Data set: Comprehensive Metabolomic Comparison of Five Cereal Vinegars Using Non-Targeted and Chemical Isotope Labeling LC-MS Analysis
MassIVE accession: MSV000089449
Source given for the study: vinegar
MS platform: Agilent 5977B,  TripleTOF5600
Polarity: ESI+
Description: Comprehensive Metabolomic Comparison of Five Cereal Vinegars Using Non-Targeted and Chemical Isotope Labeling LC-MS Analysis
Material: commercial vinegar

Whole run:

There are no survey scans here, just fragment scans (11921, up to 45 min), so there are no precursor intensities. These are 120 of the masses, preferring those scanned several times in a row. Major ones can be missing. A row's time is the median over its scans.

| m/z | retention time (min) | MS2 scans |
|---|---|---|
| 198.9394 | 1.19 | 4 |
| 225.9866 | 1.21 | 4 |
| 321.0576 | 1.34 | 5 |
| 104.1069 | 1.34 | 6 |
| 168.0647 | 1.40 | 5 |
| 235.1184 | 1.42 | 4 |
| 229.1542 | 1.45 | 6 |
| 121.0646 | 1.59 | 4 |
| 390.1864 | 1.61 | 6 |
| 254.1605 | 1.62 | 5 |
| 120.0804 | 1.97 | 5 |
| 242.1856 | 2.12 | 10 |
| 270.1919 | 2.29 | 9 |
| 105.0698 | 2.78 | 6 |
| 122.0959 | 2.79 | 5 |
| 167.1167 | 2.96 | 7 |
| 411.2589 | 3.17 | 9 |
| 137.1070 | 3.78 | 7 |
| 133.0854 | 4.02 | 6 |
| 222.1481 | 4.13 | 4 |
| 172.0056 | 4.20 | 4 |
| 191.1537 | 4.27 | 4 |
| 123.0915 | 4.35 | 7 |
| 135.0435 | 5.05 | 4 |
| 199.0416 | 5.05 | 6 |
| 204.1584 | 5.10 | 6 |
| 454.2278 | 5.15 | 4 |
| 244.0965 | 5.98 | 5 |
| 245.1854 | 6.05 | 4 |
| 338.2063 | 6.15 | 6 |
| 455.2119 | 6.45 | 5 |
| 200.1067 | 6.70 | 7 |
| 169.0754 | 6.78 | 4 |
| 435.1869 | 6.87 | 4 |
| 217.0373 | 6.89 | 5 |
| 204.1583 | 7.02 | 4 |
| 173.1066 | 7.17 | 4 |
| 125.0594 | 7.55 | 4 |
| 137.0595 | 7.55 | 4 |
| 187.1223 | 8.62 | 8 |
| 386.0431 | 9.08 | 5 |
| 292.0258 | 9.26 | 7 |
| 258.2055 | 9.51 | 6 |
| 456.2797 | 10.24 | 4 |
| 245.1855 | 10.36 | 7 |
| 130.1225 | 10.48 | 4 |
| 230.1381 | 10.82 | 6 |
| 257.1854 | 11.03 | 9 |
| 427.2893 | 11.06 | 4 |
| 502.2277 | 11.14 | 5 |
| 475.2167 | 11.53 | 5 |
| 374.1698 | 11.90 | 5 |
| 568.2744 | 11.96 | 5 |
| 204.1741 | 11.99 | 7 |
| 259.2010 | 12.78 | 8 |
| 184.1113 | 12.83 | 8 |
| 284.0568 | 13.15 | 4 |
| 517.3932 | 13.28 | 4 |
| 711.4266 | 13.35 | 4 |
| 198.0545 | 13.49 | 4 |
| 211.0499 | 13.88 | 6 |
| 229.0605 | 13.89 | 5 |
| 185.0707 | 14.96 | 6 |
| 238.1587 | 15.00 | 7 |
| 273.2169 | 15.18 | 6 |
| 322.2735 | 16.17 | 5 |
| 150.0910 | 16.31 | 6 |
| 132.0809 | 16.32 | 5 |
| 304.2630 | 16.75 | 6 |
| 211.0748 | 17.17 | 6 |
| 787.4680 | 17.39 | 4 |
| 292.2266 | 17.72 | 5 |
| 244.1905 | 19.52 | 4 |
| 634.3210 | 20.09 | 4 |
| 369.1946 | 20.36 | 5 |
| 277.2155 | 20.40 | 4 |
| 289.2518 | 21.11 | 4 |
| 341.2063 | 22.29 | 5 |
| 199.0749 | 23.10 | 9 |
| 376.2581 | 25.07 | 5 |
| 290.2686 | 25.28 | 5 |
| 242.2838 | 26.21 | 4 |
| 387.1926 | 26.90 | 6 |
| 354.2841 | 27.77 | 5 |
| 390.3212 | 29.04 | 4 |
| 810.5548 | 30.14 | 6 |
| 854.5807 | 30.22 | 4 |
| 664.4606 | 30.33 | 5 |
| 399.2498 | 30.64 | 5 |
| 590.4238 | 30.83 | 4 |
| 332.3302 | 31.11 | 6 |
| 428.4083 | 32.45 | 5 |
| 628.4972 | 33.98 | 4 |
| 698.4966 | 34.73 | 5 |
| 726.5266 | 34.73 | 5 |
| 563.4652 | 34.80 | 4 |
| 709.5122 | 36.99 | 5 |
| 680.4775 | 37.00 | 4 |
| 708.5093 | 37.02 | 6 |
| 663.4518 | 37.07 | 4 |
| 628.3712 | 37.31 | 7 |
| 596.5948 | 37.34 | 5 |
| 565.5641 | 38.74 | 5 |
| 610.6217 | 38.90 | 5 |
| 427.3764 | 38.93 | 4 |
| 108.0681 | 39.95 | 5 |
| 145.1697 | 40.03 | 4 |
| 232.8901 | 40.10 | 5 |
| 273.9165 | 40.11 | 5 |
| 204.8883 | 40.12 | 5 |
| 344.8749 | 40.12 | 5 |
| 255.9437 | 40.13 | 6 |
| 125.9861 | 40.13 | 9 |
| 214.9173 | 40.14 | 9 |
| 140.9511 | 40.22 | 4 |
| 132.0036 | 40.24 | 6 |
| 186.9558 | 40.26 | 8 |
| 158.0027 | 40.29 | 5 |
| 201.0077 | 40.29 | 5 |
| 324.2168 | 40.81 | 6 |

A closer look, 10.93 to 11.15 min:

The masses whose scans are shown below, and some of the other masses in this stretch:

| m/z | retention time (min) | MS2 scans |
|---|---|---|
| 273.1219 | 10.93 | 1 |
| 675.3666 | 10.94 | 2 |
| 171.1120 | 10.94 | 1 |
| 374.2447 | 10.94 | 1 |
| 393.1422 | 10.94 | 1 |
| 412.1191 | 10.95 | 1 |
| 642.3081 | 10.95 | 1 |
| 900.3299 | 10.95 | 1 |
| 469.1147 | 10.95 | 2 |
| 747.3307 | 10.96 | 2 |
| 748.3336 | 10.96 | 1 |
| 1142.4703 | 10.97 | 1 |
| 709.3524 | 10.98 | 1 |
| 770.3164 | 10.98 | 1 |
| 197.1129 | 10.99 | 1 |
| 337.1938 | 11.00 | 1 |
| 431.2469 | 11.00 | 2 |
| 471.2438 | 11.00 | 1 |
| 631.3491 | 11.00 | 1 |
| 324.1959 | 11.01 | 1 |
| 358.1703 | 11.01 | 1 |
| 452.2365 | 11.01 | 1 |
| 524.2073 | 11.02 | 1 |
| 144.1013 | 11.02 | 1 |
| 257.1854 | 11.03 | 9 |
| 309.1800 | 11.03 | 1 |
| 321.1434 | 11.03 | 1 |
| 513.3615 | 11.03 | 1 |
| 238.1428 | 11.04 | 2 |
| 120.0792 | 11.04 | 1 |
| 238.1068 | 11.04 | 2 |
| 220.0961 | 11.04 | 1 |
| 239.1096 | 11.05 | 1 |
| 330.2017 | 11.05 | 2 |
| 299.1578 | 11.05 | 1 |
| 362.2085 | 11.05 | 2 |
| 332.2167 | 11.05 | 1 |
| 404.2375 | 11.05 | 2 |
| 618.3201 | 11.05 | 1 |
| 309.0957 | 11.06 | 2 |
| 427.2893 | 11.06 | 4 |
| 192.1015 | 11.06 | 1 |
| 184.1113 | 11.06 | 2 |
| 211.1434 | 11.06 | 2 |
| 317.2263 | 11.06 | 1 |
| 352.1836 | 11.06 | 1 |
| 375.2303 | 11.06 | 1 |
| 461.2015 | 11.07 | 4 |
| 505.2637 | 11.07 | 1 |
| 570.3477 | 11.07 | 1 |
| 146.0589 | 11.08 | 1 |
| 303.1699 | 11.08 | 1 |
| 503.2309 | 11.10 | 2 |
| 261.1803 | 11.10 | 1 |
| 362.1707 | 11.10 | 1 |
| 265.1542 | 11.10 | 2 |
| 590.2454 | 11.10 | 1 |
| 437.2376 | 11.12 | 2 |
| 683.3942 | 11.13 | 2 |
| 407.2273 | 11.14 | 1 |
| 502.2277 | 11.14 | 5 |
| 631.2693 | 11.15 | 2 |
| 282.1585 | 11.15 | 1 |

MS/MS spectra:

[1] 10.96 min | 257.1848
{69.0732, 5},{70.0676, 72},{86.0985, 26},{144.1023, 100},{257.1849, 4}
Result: Ion C13H25N2O3+, likely [M+H]+ of C13H24N2O3; structure open. Class: Carboxylic acids and derivatives.
Ranked candidates for C13H24N2O3 [M+H]+:
0.45 CCOC(=O)C1CCCN1C(=O)C(N)C(C)CC
0.55 not listed
Peak assignments:
144.1023: C7H14NO2+
257.1849: C13H25N2O3+ precursor

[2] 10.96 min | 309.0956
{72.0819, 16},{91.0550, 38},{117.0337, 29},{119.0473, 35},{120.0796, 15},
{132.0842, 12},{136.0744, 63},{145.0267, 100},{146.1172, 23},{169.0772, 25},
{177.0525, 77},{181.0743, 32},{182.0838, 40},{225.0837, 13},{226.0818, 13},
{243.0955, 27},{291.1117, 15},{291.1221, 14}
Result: Fragments with one fitting formula: 91.0550 C7H7+, 72.0819 C4H10N+. Often a marker: 91.0550 (benzyl or tropylium); isomers are possible.

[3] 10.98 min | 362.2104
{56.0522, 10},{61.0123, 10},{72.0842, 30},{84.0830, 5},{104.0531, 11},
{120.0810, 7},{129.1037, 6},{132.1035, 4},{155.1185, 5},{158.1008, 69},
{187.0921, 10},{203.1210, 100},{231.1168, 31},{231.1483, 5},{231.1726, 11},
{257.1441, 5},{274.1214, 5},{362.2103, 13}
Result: Ion C16H32N3O4S+, likely [M+H]+ of C16H31N3O4S; structure open.
Peak assignments:
104.0531: C4H10NS+
120.0810: C8H10N+
155.1185: C8H15N2O+
158.1008: C8H16NS+
203.1210: C9H19N2OS+
231.1168: C10H19N2O2S+
231.1483: C14H19N2O+
231.1726: C14H21N3+•
274.1214: C11H20N3O3S+ loss of C5H12O
362.2103: C16H32N3O4S+ precursor

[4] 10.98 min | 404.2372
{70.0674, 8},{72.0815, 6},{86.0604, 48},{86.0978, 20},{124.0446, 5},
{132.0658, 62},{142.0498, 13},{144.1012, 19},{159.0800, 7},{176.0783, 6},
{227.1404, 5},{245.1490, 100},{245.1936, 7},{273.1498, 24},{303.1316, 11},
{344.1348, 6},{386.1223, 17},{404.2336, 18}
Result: Fragments with one fitting formula: 142.0498 C6H8NO3+, 132.0658 C5H10NO3+, 86.0604 C4H8NO+, 72.0815 C4H10N+.

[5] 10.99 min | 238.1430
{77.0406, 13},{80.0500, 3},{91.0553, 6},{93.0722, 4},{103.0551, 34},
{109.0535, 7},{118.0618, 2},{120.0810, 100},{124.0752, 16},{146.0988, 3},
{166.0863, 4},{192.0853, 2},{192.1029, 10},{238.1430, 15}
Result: Ion C13H20NO3+, likely [M+H]+ of C13H19NO3; structure open. Class: Carboxylic acids and derivatives.
Peak assignments:
91.0553: C7H7+
103.0551: C8H7+
120.0810: C8H10N+
124.0752: C7H10NO+
166.0863: C9H12NO2+ loss of C4H8O
192.1029: C11H14NO2+ loss of C2H6O
238.1430: C13H20NO3+ precursor

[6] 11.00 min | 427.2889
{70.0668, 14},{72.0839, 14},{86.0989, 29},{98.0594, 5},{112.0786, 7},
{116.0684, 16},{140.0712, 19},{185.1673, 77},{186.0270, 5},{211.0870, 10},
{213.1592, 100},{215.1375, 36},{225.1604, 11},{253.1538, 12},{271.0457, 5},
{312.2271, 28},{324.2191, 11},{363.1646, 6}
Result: Ion C21H39N4O5+, likely [M+H]+ of C21H38N4O5; structure open.
Peak assignments:
98.0594: C5H8NO+
140.0712: C7H10NO2+
211.0870: C13H11N2O+
213.1592: C11H21N2O2+
225.1604: C12H21N2O2+
253.1538: C13H21N2O3+
312.2271: C16H30N3O3+
324.2191: C18H30NO4+

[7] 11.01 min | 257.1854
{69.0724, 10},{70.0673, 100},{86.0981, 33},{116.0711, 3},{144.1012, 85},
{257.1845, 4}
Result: Ion C13H25N2O3+, likely [M+H]+ of C13H24N2O3; structure open. Much of the strong signal is not assigned to this ion.

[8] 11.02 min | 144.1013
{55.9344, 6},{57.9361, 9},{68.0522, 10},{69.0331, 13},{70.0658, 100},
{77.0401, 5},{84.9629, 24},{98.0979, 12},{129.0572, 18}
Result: The ion is C7H14NO2+.
Peak assignments:
69.0331: C4H5O+ loss of C3H9NO
70.0658: C4H8N+ loss of C3H6O2

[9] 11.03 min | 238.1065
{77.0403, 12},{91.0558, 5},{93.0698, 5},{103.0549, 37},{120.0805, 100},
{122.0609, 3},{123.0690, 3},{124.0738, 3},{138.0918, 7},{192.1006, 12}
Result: C12H15NO4, seen as [M+H]+. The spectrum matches N-lactoyl-phenylalanine, CC(O)C(=O)NC(Cc1ccccc1)C(=O)O (MSI level 2).
Peak assignments:
93.0698: C7H9+ (piece *Cc1ccccc1)
103.0549: C8H7+
120.0805: C8H10N+ phenylalanine immonium

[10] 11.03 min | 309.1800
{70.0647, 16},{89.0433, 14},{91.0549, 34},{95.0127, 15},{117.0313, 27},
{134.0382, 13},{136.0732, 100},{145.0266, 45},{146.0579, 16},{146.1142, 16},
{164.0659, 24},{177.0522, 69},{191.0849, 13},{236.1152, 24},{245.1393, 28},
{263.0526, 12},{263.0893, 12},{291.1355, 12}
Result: Best ion formula, uncertain: C16H25N2O4+.

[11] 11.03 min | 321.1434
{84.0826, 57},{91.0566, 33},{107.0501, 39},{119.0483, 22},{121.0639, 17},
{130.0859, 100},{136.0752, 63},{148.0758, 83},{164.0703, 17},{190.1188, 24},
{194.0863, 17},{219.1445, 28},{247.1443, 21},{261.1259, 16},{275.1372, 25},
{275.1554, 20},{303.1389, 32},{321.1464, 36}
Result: Ion C16H21N2O5+, likely [M+H]+ of C16H20N2O5; structure open. Class: Carboxylic acids and derivatives.
Peak assignments:
107.0501: C7H7O+
119.0483: C8H7O+
121.0639: C8H9O+
130.0859: C6H12NO2+
136.0752: C8H10NO+
148.0758: C9H10NO+
164.0703: C9H10NO2+
247.1443: C14H19N2O2+ loss of C2H2O3
275.1372: C15H19N2O3+ loss of CH2O2
321.1464: C16H21N2O5+ precursor

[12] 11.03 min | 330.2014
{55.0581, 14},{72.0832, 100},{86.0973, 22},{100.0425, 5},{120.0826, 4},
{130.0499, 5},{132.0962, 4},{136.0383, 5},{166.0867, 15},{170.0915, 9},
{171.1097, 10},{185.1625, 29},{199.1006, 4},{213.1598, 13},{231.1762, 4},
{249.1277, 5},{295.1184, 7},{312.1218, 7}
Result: Fragments with one fitting formula: 130.0499 C5H8NO3+, 86.0973 C5H12N+. Often a marker: 86.0973 (leucine or isoleucine immonium); isomers are possible.

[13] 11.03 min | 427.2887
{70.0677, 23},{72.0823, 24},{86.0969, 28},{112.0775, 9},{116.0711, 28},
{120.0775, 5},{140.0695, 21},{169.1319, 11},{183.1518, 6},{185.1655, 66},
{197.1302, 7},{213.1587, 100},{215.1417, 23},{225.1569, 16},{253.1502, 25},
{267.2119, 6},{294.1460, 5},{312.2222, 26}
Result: Ion C21H39N4O5+, likely [M+H]+ of C21H38N4O5; structure open.
Peak assignments:
86.0969: C5H12N+
116.0711: C5H10NO2+
120.0775: C3H10N3O2+
140.0695: C5H8N4O+•
185.1655: C10H21N2O+
213.1587: C11H21N2O2+
225.1569: C7H21N4O4+
253.1502: C8H21N4O5+

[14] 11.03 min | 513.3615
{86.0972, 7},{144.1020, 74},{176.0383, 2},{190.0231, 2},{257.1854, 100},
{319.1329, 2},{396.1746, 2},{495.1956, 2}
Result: Elutes with scan 1, and the two masses fit one molecule, C13H24N2O3, as [M+H]+ there and [2M+H]+ here. The ion is then C26H49N4O6+.
Peak assignments:
86.0972: C5H12N+
144.1020: C7H14NO2+
257.1854: C13H25N2O3+

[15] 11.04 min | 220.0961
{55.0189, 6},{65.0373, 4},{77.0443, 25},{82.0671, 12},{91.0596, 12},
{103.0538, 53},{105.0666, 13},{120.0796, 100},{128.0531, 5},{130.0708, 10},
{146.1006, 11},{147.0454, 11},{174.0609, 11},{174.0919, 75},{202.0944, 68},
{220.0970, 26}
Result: The ion is C12H14NO3+.

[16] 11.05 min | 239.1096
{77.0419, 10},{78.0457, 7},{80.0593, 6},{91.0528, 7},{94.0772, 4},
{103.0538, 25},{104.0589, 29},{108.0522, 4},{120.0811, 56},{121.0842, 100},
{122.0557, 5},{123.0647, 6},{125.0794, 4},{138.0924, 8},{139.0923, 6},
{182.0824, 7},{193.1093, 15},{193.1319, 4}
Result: The ion is C12H16NO4+. The selected precursor is its M+1 isotope peak.

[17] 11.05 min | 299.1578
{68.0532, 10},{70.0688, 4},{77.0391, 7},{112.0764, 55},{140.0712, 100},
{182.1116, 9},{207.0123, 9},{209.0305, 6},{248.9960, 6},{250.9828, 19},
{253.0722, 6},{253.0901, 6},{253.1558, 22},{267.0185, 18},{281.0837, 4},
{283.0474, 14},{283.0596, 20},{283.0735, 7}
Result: Candidate ion formulas, none certain: C14H23N2O5+, score 0.20. Fragments with one fitting formula: 112.0764 C6H10NO+, 77.0391 C6H5+.

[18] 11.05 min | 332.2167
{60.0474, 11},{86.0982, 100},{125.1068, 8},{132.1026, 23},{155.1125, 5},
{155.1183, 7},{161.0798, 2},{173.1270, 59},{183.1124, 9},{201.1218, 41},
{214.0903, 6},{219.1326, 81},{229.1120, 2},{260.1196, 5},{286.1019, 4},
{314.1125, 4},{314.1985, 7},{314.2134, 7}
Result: Best ion formula, uncertain: C15H30N3O5+. This spectrum alone may not be enough to confirm it.

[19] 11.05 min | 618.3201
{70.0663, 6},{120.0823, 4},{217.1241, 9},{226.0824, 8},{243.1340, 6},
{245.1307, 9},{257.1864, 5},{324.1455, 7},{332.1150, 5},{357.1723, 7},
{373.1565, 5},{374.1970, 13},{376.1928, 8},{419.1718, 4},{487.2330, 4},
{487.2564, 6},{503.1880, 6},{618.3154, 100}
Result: Fragments with one fitting formula: 70.0663 C4H8N+. Often a marker: 70.0663 (proline immonium); isomers are possible.

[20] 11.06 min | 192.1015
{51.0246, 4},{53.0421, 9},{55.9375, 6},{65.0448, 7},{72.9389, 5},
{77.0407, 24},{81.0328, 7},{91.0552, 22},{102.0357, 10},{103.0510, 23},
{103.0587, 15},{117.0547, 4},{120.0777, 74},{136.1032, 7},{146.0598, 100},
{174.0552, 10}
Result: Best ion formula, uncertain: C11H14NO2+. Much of the strong signal is not assigned to this ion.

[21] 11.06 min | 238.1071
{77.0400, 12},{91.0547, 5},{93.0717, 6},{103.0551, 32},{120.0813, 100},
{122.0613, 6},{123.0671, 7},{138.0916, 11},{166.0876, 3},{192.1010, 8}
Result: Ion C12H16NO4+, likely [M+H]+ of C12H15NO4; structure open. Class: Carboxylic acids and derivatives.
Ranked candidates for C12H15NO4 [M+H]+:
0.06 N-lactoyl-phenylalanine, CC(O)C(=O)NC(Cc1ccccc1)C(=O)O
0.04 2-[(2S)-2-amino-3-phenylpropanoyl]oxypropanoic acid, CC(OC(=O)C(N)Cc1ccccc1)C(=O)O
0.90 not listed
Peak assignments:
91.0547: C7H7+
103.0551: C8H7+
120.0813: C8H10N+
138.0916: C8H12NO+
192.1010: C11H14NO2+ loss of CH2O2

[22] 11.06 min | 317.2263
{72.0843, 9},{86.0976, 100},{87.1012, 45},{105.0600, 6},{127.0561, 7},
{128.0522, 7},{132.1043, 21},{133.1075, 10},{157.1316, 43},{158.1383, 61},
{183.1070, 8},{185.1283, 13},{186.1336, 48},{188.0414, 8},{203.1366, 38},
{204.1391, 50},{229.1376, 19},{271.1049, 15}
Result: Best ion formula, uncertain: C15H30N3O4+. The selected precursor is its M+1 isotope peak.

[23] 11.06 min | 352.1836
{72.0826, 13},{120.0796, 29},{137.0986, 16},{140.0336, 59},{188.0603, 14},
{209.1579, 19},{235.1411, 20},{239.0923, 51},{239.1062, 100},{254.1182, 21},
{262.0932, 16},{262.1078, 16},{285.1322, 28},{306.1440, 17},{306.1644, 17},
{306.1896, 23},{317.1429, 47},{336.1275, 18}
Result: Neutral losses: C2H6O to 306.1440.

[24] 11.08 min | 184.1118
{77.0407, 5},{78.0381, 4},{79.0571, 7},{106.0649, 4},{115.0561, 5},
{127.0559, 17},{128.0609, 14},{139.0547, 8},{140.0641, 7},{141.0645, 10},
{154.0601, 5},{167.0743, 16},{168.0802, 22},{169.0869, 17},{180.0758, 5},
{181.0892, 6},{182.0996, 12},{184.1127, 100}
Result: Best ion formula, uncertain: C13H14N+. This spectrum alone may not be enough to confirm it.

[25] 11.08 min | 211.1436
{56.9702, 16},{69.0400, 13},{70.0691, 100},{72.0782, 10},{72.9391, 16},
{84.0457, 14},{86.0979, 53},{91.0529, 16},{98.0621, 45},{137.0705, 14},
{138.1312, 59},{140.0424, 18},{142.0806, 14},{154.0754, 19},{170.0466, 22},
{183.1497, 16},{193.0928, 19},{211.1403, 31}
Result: The ion is C11H19N2O2+. Much of the strong signal is not assigned to this ion.

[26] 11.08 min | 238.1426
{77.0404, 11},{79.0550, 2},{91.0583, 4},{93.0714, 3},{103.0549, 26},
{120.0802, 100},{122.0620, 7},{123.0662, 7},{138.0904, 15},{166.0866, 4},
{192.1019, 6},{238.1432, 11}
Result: Ion C13H20NO3+, likely [M+H]+ of C13H19NO3; structure open. Class: Carboxylic acids and derivatives.
Peak assignments:
103.0549: C8H7+
120.0802: C8H10N+
138.0904: C8H12NO+
166.0866: C9H12NO2+ loss of C4H8O
192.1019: C11H14NO2+ loss of C2H6O
238.1432: C13H20NO3+ precursor

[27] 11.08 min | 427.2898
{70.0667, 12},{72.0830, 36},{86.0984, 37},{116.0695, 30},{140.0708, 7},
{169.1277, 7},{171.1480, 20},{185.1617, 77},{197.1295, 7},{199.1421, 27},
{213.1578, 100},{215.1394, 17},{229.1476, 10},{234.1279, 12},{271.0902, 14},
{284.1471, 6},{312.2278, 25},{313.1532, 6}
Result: The ion is C21H39N4O5+. This scan alone may not settle the call.

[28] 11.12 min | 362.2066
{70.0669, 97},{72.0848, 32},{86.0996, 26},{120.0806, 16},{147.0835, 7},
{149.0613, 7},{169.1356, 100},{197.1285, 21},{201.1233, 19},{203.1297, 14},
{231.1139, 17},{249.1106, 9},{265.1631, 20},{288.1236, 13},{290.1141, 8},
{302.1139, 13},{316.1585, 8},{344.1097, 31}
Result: Ion C19H28N3O4+, likely [M+H]+ of C19H27N3O4; structure open. Much of the strong signal is not assigned to this ion.

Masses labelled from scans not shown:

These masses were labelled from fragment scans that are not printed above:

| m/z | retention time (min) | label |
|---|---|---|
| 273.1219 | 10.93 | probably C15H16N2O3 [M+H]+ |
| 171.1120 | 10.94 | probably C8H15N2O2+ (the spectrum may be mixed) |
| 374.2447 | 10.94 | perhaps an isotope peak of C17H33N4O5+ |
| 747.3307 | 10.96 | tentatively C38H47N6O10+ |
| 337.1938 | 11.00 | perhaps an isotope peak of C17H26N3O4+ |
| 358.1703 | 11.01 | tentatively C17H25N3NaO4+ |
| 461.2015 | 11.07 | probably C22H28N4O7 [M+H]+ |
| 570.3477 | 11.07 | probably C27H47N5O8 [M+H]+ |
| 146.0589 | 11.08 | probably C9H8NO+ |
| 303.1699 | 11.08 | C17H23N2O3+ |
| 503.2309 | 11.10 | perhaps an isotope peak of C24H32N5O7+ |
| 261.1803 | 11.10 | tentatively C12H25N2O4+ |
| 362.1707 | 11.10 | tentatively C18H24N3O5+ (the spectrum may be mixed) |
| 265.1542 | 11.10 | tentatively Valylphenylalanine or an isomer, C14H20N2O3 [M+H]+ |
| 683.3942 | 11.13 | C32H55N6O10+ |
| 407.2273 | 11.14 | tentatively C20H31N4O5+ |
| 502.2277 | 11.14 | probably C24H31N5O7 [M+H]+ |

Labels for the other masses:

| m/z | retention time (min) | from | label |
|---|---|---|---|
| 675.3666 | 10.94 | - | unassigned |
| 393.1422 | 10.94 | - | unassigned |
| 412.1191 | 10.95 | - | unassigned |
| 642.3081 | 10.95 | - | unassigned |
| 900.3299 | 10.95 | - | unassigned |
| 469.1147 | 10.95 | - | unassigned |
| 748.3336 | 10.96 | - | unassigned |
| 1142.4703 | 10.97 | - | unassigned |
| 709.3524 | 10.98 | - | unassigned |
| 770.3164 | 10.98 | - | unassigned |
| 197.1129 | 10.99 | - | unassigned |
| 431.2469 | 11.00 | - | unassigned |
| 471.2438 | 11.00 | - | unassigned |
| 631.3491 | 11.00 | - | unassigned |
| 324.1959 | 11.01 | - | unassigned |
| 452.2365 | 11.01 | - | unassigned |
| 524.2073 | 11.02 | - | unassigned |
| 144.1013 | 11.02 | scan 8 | C7H14NO2+ |
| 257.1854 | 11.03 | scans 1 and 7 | probably C13H24N2O3 [M+H]+ |
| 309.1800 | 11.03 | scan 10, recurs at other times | tentatively C16H25N2O4+ (perhaps background, or a peak's tail) |
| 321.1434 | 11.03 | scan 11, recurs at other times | probably C16H20N2O5 [M+H]+ (perhaps background, or a peak's tail) |
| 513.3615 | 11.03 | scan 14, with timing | probably [2M+H]+ of the molecule that gives 257.1854 (C13H24N2O3) |
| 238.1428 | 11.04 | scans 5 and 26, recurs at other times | probably C13H19NO3 [M+H]+ (perhaps background, or a peak's tail) |
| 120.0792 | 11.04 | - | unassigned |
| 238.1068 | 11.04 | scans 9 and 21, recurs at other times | putatively N-lactoyl-phenylalanine, C12H15NO4 [M+H]+ (perhaps background, or a peak's tail) |
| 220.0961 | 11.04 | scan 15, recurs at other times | probably C12H14NO3+ (perhaps background, or a peak's tail) |
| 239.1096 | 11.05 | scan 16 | perhaps an isotope peak of C12H16NO4+ |
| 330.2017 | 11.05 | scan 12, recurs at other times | unassigned (perhaps background, or a peak's tail) |
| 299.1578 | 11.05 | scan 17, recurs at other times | unassigned (perhaps background, or a peak's tail) |
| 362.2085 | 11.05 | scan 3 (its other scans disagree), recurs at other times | probably C16H31N3O4S [M+H]+ (perhaps background, or a peak's tail) |
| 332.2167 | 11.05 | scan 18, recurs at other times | tentatively C15H30N3O5+ (perhaps background, or a peak's tail) |
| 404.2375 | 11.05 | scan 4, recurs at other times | unassigned (perhaps background, or a peak's tail) |
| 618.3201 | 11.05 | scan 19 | unassigned |
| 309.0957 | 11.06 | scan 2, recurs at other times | unassigned (perhaps background, or a peak's tail) |
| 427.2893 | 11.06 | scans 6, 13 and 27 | probably C21H38N4O5 [M+H]+ |
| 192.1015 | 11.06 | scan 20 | tentatively C11H14NO2+ (the spectrum may be mixed) |
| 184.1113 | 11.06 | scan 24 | tentatively C13H14N+ |
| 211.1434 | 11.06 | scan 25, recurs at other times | probably C11H19N2O2+ (the spectrum may be mixed) (perhaps background, or a peak's tail) |
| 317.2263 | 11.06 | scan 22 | perhaps an isotope peak of C15H30N3O4+ |
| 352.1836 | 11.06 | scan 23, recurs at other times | unassigned (perhaps background, or a peak's tail) |
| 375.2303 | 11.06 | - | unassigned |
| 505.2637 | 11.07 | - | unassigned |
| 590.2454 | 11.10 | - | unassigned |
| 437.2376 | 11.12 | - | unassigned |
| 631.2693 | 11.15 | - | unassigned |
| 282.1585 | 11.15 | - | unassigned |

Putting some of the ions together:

- At 11.03 min, 2 masses probably come from one molecule, C13H24N2O3: 257.1854 [M+H]+ and 513.3615 [2M+H]+.